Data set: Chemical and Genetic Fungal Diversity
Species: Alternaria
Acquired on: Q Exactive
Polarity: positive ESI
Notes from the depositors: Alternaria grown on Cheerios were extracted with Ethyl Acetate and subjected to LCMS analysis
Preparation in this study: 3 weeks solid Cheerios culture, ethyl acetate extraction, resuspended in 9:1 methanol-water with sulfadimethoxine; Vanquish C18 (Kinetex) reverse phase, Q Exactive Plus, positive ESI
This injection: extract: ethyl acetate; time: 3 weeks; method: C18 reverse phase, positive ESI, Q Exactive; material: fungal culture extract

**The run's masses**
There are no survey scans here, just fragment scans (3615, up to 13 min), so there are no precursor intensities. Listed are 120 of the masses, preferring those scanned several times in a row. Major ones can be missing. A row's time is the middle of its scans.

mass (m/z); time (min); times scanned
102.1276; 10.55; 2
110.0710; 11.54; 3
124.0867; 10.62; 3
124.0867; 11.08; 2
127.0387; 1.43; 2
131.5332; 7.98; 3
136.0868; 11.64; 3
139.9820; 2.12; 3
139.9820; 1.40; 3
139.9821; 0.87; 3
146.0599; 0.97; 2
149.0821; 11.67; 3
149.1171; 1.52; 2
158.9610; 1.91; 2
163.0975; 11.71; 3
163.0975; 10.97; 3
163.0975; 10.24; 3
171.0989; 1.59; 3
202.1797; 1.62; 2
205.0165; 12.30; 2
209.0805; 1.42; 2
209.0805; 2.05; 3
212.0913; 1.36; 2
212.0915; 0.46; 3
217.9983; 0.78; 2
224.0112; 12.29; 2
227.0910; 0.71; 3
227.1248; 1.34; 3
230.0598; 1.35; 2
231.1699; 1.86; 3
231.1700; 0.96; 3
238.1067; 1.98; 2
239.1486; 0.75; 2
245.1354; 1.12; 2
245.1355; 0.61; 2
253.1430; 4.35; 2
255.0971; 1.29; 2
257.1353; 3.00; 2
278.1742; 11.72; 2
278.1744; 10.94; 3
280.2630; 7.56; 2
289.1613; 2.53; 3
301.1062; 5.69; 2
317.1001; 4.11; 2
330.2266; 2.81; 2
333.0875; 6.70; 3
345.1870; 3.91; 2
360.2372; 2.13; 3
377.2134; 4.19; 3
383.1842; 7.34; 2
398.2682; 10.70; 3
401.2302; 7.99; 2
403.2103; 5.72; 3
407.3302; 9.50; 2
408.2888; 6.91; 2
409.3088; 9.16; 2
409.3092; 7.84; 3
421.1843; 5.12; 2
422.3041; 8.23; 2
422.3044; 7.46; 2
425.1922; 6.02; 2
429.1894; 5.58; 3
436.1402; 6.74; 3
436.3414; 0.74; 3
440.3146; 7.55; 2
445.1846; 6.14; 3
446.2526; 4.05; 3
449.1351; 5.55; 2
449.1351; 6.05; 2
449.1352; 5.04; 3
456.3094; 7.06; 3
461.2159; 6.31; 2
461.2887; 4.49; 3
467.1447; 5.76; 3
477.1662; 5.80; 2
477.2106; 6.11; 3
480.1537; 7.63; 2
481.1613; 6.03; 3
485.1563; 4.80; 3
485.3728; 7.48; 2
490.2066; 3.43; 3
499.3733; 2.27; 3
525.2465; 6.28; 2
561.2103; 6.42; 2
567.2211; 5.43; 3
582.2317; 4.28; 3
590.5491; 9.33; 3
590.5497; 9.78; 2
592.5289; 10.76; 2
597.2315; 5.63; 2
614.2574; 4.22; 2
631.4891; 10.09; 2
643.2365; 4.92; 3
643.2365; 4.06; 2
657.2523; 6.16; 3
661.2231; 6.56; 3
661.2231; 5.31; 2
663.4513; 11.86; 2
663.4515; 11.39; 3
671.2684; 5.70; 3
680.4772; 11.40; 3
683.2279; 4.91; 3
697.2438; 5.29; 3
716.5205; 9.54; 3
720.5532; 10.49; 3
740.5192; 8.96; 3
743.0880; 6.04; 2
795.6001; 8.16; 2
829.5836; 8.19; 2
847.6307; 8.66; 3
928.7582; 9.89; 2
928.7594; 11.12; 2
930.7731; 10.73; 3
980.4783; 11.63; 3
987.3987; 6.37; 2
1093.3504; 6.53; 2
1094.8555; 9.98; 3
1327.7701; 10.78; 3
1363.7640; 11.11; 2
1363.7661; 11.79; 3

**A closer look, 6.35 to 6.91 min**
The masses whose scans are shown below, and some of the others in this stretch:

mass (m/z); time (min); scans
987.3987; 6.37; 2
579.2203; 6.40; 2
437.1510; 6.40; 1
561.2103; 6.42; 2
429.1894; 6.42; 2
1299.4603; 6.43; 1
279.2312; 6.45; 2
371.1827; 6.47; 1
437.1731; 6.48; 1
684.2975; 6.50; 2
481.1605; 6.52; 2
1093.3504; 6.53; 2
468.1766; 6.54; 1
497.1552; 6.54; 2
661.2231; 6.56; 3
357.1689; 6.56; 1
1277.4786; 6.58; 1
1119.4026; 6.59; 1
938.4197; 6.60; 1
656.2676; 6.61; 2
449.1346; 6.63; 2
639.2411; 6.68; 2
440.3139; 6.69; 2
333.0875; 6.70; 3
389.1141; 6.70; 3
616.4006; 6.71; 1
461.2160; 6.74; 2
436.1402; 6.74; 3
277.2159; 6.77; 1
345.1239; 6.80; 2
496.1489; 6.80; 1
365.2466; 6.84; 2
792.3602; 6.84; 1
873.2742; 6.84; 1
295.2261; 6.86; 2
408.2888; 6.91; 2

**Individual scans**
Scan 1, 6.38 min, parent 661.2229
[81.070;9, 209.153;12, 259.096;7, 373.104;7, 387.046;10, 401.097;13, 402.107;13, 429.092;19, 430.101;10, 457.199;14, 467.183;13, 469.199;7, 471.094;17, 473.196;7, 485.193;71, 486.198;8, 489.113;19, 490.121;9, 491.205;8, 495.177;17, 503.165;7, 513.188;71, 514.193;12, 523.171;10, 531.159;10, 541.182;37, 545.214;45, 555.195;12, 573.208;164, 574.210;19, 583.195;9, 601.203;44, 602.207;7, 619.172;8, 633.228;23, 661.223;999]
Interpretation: C34H38O12, [M+Na]+, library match (level 2). SMILES CC(=O)OC1(C)C(=O)C2=COC3(C=C2C(=C2C(=O)C(C)(OC(C)=O)C(=O)C4=COC5(CCCC(C)O5)CC42)C1=O)CCCC(C)O3.
Peak formulas, by exact mass:
  81.070: C6H9+
  209.153: C13H21O2+
  259.096: C15H15O4+
  373.104: C21H18NaO5+
  387.046: C20H12NaO7+
  401.097: C22H18NaO6+
  429.092: C23H18NaO7+
  473.196: C29H29O6+
  485.193: C28H30NaO6+
  489.113: C25H22NaO9+
  495.177: C29H28NaO6+
  503.165: C27H28NaO8+
  523.171: C30H28NaO7+
  555.195: C31H32NaO8+
  573.208: C31H34NaO9+
  601.203: C32H34NaO10+
  633.228: C33H38NaO11+
  661.223: C34H38NaO12+ (precursor)

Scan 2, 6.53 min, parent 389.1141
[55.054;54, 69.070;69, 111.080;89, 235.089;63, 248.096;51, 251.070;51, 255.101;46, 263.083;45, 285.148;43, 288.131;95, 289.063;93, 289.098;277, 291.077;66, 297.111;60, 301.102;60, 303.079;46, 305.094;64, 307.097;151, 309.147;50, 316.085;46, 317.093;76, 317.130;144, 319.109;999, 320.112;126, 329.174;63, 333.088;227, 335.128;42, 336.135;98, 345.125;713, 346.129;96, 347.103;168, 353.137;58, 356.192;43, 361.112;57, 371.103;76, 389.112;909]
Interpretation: Neutral losses: C2H2O to 347.103, CO2 to 345.125. Tentative formulas, best first: C21H22ClO5+, score 0.61. Assuming C21H22ClO5+: fragments: 371.103 C21H20ClO4+, 353.137 C21H21O5+, 347.103 C19H20ClO4+, 345.125 C20H22ClO3+, 335.128 C21H19O4+, 333.088 C18H18ClO4+, 319.109 C18H20ClO3+, 317.130 C19H22ClO2+, 317.093 C18H18ClO3+, 309.147 C20H21O3+, 307.097 C19H15O4+, 305.094 C17H18ClO3+, 303.079 C17H16ClO3+, 297.111 C18H17O4+, 291.077 C16H16ClO3+, 289.098 C17H18ClO2+, 289.063 C16H14ClO3+, 285.148 C18H21O3+, 263.083 C15H16ClO2+, 255.101 C16H15O3+, 251.070 C16H11O3+, 235.089 C14H16ClO+, 111.080 C7H11O+, 69.070 C5H9+, 55.054 C4H7+. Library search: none.

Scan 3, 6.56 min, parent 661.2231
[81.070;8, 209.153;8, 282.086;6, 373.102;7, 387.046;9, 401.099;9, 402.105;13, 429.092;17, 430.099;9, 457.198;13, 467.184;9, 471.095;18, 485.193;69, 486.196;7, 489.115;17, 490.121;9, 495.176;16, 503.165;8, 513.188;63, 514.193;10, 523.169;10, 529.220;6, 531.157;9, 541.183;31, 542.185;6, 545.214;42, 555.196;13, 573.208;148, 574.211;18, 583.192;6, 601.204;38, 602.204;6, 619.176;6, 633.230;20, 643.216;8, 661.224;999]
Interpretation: [M+Na]+ of C34H38O12; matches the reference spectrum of CC(=O)OC1(C)C(=O)C2=COC3(C=C2C(=C2C(=O)C(C)(OC(C)=O)C(=O)C4=COC5(CCCC(C)O5)CC42)C1=O)CCCC(C)O3.
Peak formulas, by exact mass:
  81.070: C6H9+
  209.153: C13H21O2+
  387.046: C20H12NaO7+
  401.099: C22H18NaO6+
  429.092: C23H18NaO7+
  457.198: C27H30NaO5+
  467.184: C30H27O5+
  485.193: C28H30NaO6+
  489.115: C25H22NaO9+
  495.176: C29H28NaO6+
  503.165: C27H28NaO8+
  555.196: C31H32NaO8+
  573.208: C31H34NaO9+
  583.192: C32H32NaO9+
  601.204: C32H34NaO10+
  619.176: C31H32NaO12+
  633.230: C33H38NaO11+
  643.216: C34H36NaO11+
  661.224: C34H38NaO12+ (precursor)

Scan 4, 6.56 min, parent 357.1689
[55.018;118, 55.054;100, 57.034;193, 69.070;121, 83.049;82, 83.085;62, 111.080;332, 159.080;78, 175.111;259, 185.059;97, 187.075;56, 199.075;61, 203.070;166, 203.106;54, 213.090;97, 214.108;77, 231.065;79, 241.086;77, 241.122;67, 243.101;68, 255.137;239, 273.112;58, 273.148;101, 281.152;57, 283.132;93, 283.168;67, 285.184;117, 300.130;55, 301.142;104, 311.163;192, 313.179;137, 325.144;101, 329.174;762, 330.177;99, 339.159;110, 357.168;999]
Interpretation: The ion is C21H25O5+. Confidence 0.99.
Peak formulas, by exact mass:
  55.018: C3H3O+
  55.054: C4H7+
  57.034: C3H5O+
  69.070: C5H9+
  83.049: C5H7O+
  83.085: C6H11+
  111.080: C7H11O+
  159.080: C11H11O+
  175.111: C12H15O+
  185.059: C12H9O2+
  187.075: C12H11O2+
  199.075: C13H11O2+
  203.070: C12H11O3+
  203.106: C13H15O2+
  213.090: C14H13O2+
  231.065: C13H11O4+
  241.086: C15H13O3+
  241.122: C16H17O2+
  243.101: C15H15O3+
  255.137: C17H19O2+
  273.112: C16H17O4+
  273.148: C17H21O3+
  281.152: C19H21O2+
  283.132: C18H19O3+
  283.168: C19H23O2+
  285.184: C19H25O2+
  301.142: C18H21O4+
  311.163: C20H23O3+
  313.179: C20H25O3+
  325.144: C20H21O4+
  329.174: C20H25O4+
  339.159: C21H23O4+
  357.168: C21H25O5+ (precursor)

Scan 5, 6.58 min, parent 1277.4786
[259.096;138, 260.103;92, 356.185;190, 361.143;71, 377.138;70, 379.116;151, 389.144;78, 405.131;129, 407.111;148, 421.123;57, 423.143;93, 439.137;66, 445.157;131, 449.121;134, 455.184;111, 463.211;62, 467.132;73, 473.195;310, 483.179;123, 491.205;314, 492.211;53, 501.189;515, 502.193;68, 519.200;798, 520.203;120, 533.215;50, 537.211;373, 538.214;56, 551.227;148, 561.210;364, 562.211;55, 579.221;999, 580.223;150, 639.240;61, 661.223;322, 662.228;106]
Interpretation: Comes out with scan 1, and the two masses fit one molecule, C34H38O12, as [M+Na]+ there and [2M+H]+ here. The ion is then C68H77O24+.
Peak formulas, by exact mass:
  259.096: C15H15O4+
  361.143: C23H21O4+
  377.138: C23H21O5+
  379.116: C22H19O6+
  389.144: C17H25O10+
  405.131: C24H21O6+
  407.111: C23H19O7+
  421.123: C31H17O2+
  423.143: C24H23O7+
  439.137: C24H23O8+
  445.157: C34H21O+
  449.121: C25H21O8+
  455.184: C29H27O5+
  463.211: C28H31O6+
  467.132: C25H23O9+
  473.195: C29H29O6+
  483.179: C30H27O6+
  491.205: C29H31O7+
  501.189: C30H29O7+
  519.200: C30H31O8+

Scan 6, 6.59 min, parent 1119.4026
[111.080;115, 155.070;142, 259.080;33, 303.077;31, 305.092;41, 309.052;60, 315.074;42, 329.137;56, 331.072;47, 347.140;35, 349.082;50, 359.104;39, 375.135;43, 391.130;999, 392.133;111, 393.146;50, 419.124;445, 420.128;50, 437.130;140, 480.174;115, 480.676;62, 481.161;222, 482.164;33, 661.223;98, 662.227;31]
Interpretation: Fragments with one fitting formula: 155.070 C8H11O3+, 111.080 C7H11O+. No confident formula. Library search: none.

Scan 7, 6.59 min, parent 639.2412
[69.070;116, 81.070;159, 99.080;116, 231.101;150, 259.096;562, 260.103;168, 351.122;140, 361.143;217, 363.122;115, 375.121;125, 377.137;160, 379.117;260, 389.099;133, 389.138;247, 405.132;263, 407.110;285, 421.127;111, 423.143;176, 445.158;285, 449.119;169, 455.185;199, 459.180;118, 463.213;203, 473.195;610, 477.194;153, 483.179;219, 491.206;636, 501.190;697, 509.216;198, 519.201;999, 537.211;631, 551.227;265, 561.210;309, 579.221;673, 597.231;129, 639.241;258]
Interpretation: [M+H]+ of C34H38O12; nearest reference CC(=O)OC1(C)C(=O)C2=COC3(C=C2C(=C2C(=O)C(C)(OC(C)=O)C(=O)C4=COC5(CCCC(C)O5)CC42)C1=O)CCCC(C)O3, or a close isomer.
Peak formulas, by exact mass:
  69.070: C5H9+
  81.070: C6H9+
  99.080: C6H11O+
  231.101: C14H15O3+
  259.096: C15H15O4+
  260.103: C15H16O4+•
  361.143: C23H21O4+
  363.122: C22H19O5+
  375.121: C23H19O5+
  377.137: C23H21O5+
  379.117: C22H19O6+
  389.138: C24H21O5+
  405.132: C24H21O6+
  423.143: C24H23O7+
  455.185: C29H27O5+
  463.213: C28H31O6+
  473.195: C29H29O6+
  491.206: C29H31O7+
  501.190: C30H29O7+
  509.216: C29H33O8+
  519.201: C30H31O8+
  537.211: C30H33O9+
  551.227: C31H35O9+
  561.210: C32H33O9+
  579.221: C32H35O10+
  597.231: C32H37O11+
  639.241: C34H39O12+ (precursor)

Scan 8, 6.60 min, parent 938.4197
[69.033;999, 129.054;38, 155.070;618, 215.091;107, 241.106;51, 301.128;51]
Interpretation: Likely formula C42H64O22 ([M+NH4]+, ion C42H68NO22+). Confidence 0.92.
Peak formulas, by exact mass:
  69.033: C4H5O+
  155.070: C8H11O3+
  215.091: C10H15O5+
  241.106: C12H17O5+
  301.128: C14H21O7+
Structure candidates for C42H64O22 [M+NH4]+, most likely first:
  CC(=O)OC(C)CC(=O)OC(C)CC(=O)OC(C)CC(=O)OC(C)CC(=O)OC(C)CC(=O)OC(C)CC(=O)OC(C)CC(=O)OC(C)CC(=O)OC(C)CC(=O)OC(C)CC(=O)O (in silico) 0.22
  something else 0.78

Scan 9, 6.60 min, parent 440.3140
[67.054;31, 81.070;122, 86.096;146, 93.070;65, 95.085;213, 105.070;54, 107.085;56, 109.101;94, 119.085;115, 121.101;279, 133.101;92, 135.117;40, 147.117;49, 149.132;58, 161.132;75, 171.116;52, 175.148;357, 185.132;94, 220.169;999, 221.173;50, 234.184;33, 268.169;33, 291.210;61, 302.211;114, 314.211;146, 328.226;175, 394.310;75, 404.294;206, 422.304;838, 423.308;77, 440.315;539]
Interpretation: The ion is C28H42NO3+. Confidence 0.98.
Peak formulas, by exact mass:
  81.070: C6H9+
  86.096: C5H12N+
  93.070: C7H9+
  95.085: C7H11+
  105.070: C8H9+
  107.085: C8H11+
  109.101: C8H13+
  119.085: C9H11+
  121.101: C9H13+
  133.101: C10H13+
  135.117: C10H15+
  147.117: C11H15+
  149.132: C11H17+
  161.132: C12H17+
  171.116: C13H15+
  175.148: C13H19+
  185.132: C14H17+
  220.169: C14H22NO+
  291.210: C22H27+
  302.211: C19H28NO2+
  314.211: C20H28NO2+
  328.226: C21H30NO2+
  394.310: C27H40NO+
  404.294: C28H38NO+
  422.304: C28H40NO2+
  440.315: C28H42NO3+ (precursor)

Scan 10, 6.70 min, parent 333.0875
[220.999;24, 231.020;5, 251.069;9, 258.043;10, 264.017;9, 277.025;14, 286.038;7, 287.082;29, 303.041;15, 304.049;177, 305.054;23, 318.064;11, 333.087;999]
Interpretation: Reads as metal adduct ion. Confidence 0.68.

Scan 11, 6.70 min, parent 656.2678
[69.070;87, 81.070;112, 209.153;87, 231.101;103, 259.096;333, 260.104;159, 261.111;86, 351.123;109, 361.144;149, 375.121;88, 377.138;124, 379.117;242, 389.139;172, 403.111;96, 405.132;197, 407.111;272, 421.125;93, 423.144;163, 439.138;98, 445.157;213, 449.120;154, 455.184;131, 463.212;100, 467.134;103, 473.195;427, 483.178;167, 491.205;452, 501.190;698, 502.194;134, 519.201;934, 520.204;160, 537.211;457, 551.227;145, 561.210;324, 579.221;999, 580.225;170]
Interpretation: This mass peaks at the same time as that of scan 1, and the two masses fit one molecule, C34H38O12, as [M+Na]+ there and [M+NH4]+ here. The ion is then C34H42NO12+.
Peak formulas, by exact mass:
  69.070: C5H9+
  81.070: C6H9+
  209.153: C13H21O2+
  231.101: C14H15O3+
  259.096: C15H15O4+
  260.104: C15H16O4+•
  261.111: C15H17O4+
  351.123: C21H19O5+
  361.144: C23H21O4+
  375.121: C23H19O5+
  377.138: C23H21O5+
  379.117: C22H19O6+
  389.139: C24H21O5+
  405.132: C24H21O6+
  407.111: C23H19O7+
  423.144: C24H23O7+
  439.138: C24H23O8+
  445.157: C19H27NO11+•
  463.212: C28H31O6+
  467.134: C25H23O9+
  473.195: C29H29O6+
  491.205: C29H31O7+
  519.201: C30H31O8+
  537.211: C30H33O9+
  551.227: C31H35O9+
  561.210: C32H33O9+
  579.221: C32H35O10+

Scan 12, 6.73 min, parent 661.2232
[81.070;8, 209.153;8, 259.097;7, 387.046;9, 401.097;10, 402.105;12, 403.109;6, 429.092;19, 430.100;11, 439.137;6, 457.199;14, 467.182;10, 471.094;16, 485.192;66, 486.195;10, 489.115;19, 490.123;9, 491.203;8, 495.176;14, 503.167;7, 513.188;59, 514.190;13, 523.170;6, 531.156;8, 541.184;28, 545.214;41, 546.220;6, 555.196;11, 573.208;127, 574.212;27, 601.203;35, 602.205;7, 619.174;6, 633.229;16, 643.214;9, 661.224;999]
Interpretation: C34H38O12, [M+Na]+, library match (level 2). SMILES C1(C)CCCC2(C=C3C(=CO2)C(=O)C(C)(OC(C)=O)C(=O)C3=C2C(=O)C(C)(OC(C)=O)C(=O)C3=COC4(CCCC(C)O4)CC32)O1 A positional isomer or stereoisomer could give the same spectrum.
Peak formulas, by exact mass:
  81.070: C6H9+
  209.153: C13H21O2+
  259.097: C15H15O4+
  387.046: C20H12NaO7+
  429.092: C23H18NaO7+
  467.182: C28H28NaO5+
  485.192: C28H30NaO6+
  489.115: C25H22NaO9+
  491.203: C27H32NaO7+
  495.176: C29H28NaO6+
  523.170: C30H28NaO7+
  555.196: C31H32NaO8+
  573.208: C31H34NaO9+
  601.203: C32H34NaO10+
  633.229: C33H38NaO11+
  643.214: C34H36NaO11+
  661.224: C34H38NaO12+ (precursor)

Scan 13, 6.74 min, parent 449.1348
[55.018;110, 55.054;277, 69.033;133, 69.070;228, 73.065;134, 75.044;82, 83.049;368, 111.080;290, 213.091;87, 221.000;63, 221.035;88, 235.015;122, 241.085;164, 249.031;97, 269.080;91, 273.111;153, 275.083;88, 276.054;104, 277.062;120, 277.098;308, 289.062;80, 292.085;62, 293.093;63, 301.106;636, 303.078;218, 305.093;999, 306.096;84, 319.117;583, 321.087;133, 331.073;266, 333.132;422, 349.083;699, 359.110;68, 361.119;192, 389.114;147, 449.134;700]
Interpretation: Neutral losses: C2H4O2 to 389.114, C6H10O4 to 303.078. Fragments with one fitting formula: 111.080 C7H11O+, 83.049 C5H7O+, 75.044 C3H7O2+, 73.065 C4H9O+, 69.070 C5H9+, 69.033 C4H5O+, 55.054 C4H7+, 55.018 C3H3O+. Tentative formulas, best first: C22H26O8P+, score 0.28; C23H26ClO7+, score 0.12. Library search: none.

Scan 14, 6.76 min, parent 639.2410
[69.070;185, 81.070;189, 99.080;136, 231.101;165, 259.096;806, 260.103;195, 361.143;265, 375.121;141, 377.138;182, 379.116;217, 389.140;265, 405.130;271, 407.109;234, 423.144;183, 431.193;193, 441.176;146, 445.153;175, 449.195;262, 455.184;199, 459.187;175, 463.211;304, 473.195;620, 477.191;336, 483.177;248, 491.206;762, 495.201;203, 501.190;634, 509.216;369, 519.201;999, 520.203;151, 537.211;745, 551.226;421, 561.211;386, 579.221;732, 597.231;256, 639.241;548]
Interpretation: C34H38O12, [M+H]+, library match (level 2). SMILES C1(C)(OC(C)=O)C(=O)C2=COC3(CCCC(C)O3)CC2C(=C2C(=O)C(C)(OC(C)=O)C(=O)C3=COC4(C=C32)CCCC(C)O4)C1=O.
Peak formulas, by exact mass:
  69.070: C5H9+
  81.070: C6H9+
  99.080: C6H11O+
  231.101: C14H15O3+
  259.096: C15H15O4+
  260.103: C15H16O4+•
  361.143: C23H21O4+
  375.121: C23H19O5+
  377.138: C23H21O5+
  379.116: C22H19O6+
  423.144: C24H23O7+
  455.184: C29H27O5+
  459.187: C21H31O11+
  463.211: C28H31O6+
  473.195: C29H29O6+
  477.191: C28H29O7+
  491.206: C29H31O7+
  495.201: C28H31O8+
  501.190: C30H29O7+
  509.216: C29H33O8+
  519.201: C30H31O8+
  537.211: C30H33O9+
  551.226: C31H35O9+
  561.211: C32H33O9+
  579.221: C32H35O10+
  597.231: C32H37O11+
  639.241: C34H39O12+ (precursor)

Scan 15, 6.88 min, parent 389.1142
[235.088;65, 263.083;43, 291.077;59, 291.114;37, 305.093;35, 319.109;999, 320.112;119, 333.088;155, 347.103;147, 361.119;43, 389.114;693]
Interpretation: Reads as metal adduct ion. Confidence 0.74.

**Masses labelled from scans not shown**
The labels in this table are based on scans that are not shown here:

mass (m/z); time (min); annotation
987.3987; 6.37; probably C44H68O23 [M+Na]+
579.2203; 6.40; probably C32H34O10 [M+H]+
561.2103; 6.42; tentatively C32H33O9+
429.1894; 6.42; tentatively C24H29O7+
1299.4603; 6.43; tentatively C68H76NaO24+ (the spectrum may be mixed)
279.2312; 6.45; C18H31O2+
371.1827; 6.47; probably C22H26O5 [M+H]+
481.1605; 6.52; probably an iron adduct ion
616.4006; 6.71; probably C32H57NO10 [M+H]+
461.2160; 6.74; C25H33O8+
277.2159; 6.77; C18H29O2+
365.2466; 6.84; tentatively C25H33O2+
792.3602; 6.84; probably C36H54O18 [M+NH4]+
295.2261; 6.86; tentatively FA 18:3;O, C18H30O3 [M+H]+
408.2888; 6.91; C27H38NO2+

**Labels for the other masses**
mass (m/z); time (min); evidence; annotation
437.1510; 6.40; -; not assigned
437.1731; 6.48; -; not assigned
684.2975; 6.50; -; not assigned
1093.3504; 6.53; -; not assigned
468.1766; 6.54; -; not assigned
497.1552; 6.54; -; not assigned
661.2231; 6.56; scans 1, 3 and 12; putatively CC(=O)OC1(C)C(=O)C2=COC3(C=C2C(=C2C(=O)C(C)(OC(C)=O)C(=O)C4=COC5(CCCC(C)O5)CC42)C1=O)CCCC(C)O3, C34H38O12 [M+Na]+
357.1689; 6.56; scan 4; C21H25O5+
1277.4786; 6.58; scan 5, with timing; probably [2M+H]+ of the molecule that gives 661.2231 (C34H38O12)
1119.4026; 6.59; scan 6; not assigned
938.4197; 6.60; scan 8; probably C42H64O22 [M+NH4]+
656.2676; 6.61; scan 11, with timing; probably [M+NH4]+ of the molecule that gives 661.2231 (C34H38O12)
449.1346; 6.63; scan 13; not assigned
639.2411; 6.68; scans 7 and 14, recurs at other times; putatively CC(=O)OC1(C)C(=O)C2=COC3(C=C2C(=C2C(=O)C(C)(OC(C)=O)C(=O)C4=COC5(CCCC(C)O5)CC42)C1=O)CCCC(C)O3, C34H38O12 [M+H]+ (perhaps background, or a peak's tail)
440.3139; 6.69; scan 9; C28H42NO3+
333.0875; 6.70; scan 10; probably a metal adduct ion
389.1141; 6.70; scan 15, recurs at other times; probably a metal adduct ion (perhaps background, or a peak's tail)
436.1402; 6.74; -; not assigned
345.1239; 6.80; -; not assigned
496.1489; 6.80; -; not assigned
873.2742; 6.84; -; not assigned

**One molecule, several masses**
- At 6.56 min, 3 masses probably come from one molecule, putatively CC(=O)OC1(C)C(=O)C2=COC3(C=C2C(=C2C(=O)C(C)(OC(C)=O)C(=O)C4=COC5(CCCC(C)O5)CC42)C1=O)CCCC(C)O3 (C34H38O12): 661.2231 [M+Na]+, 656.2676 [M+NH4]+ and 1277.4786 [2M+H]+.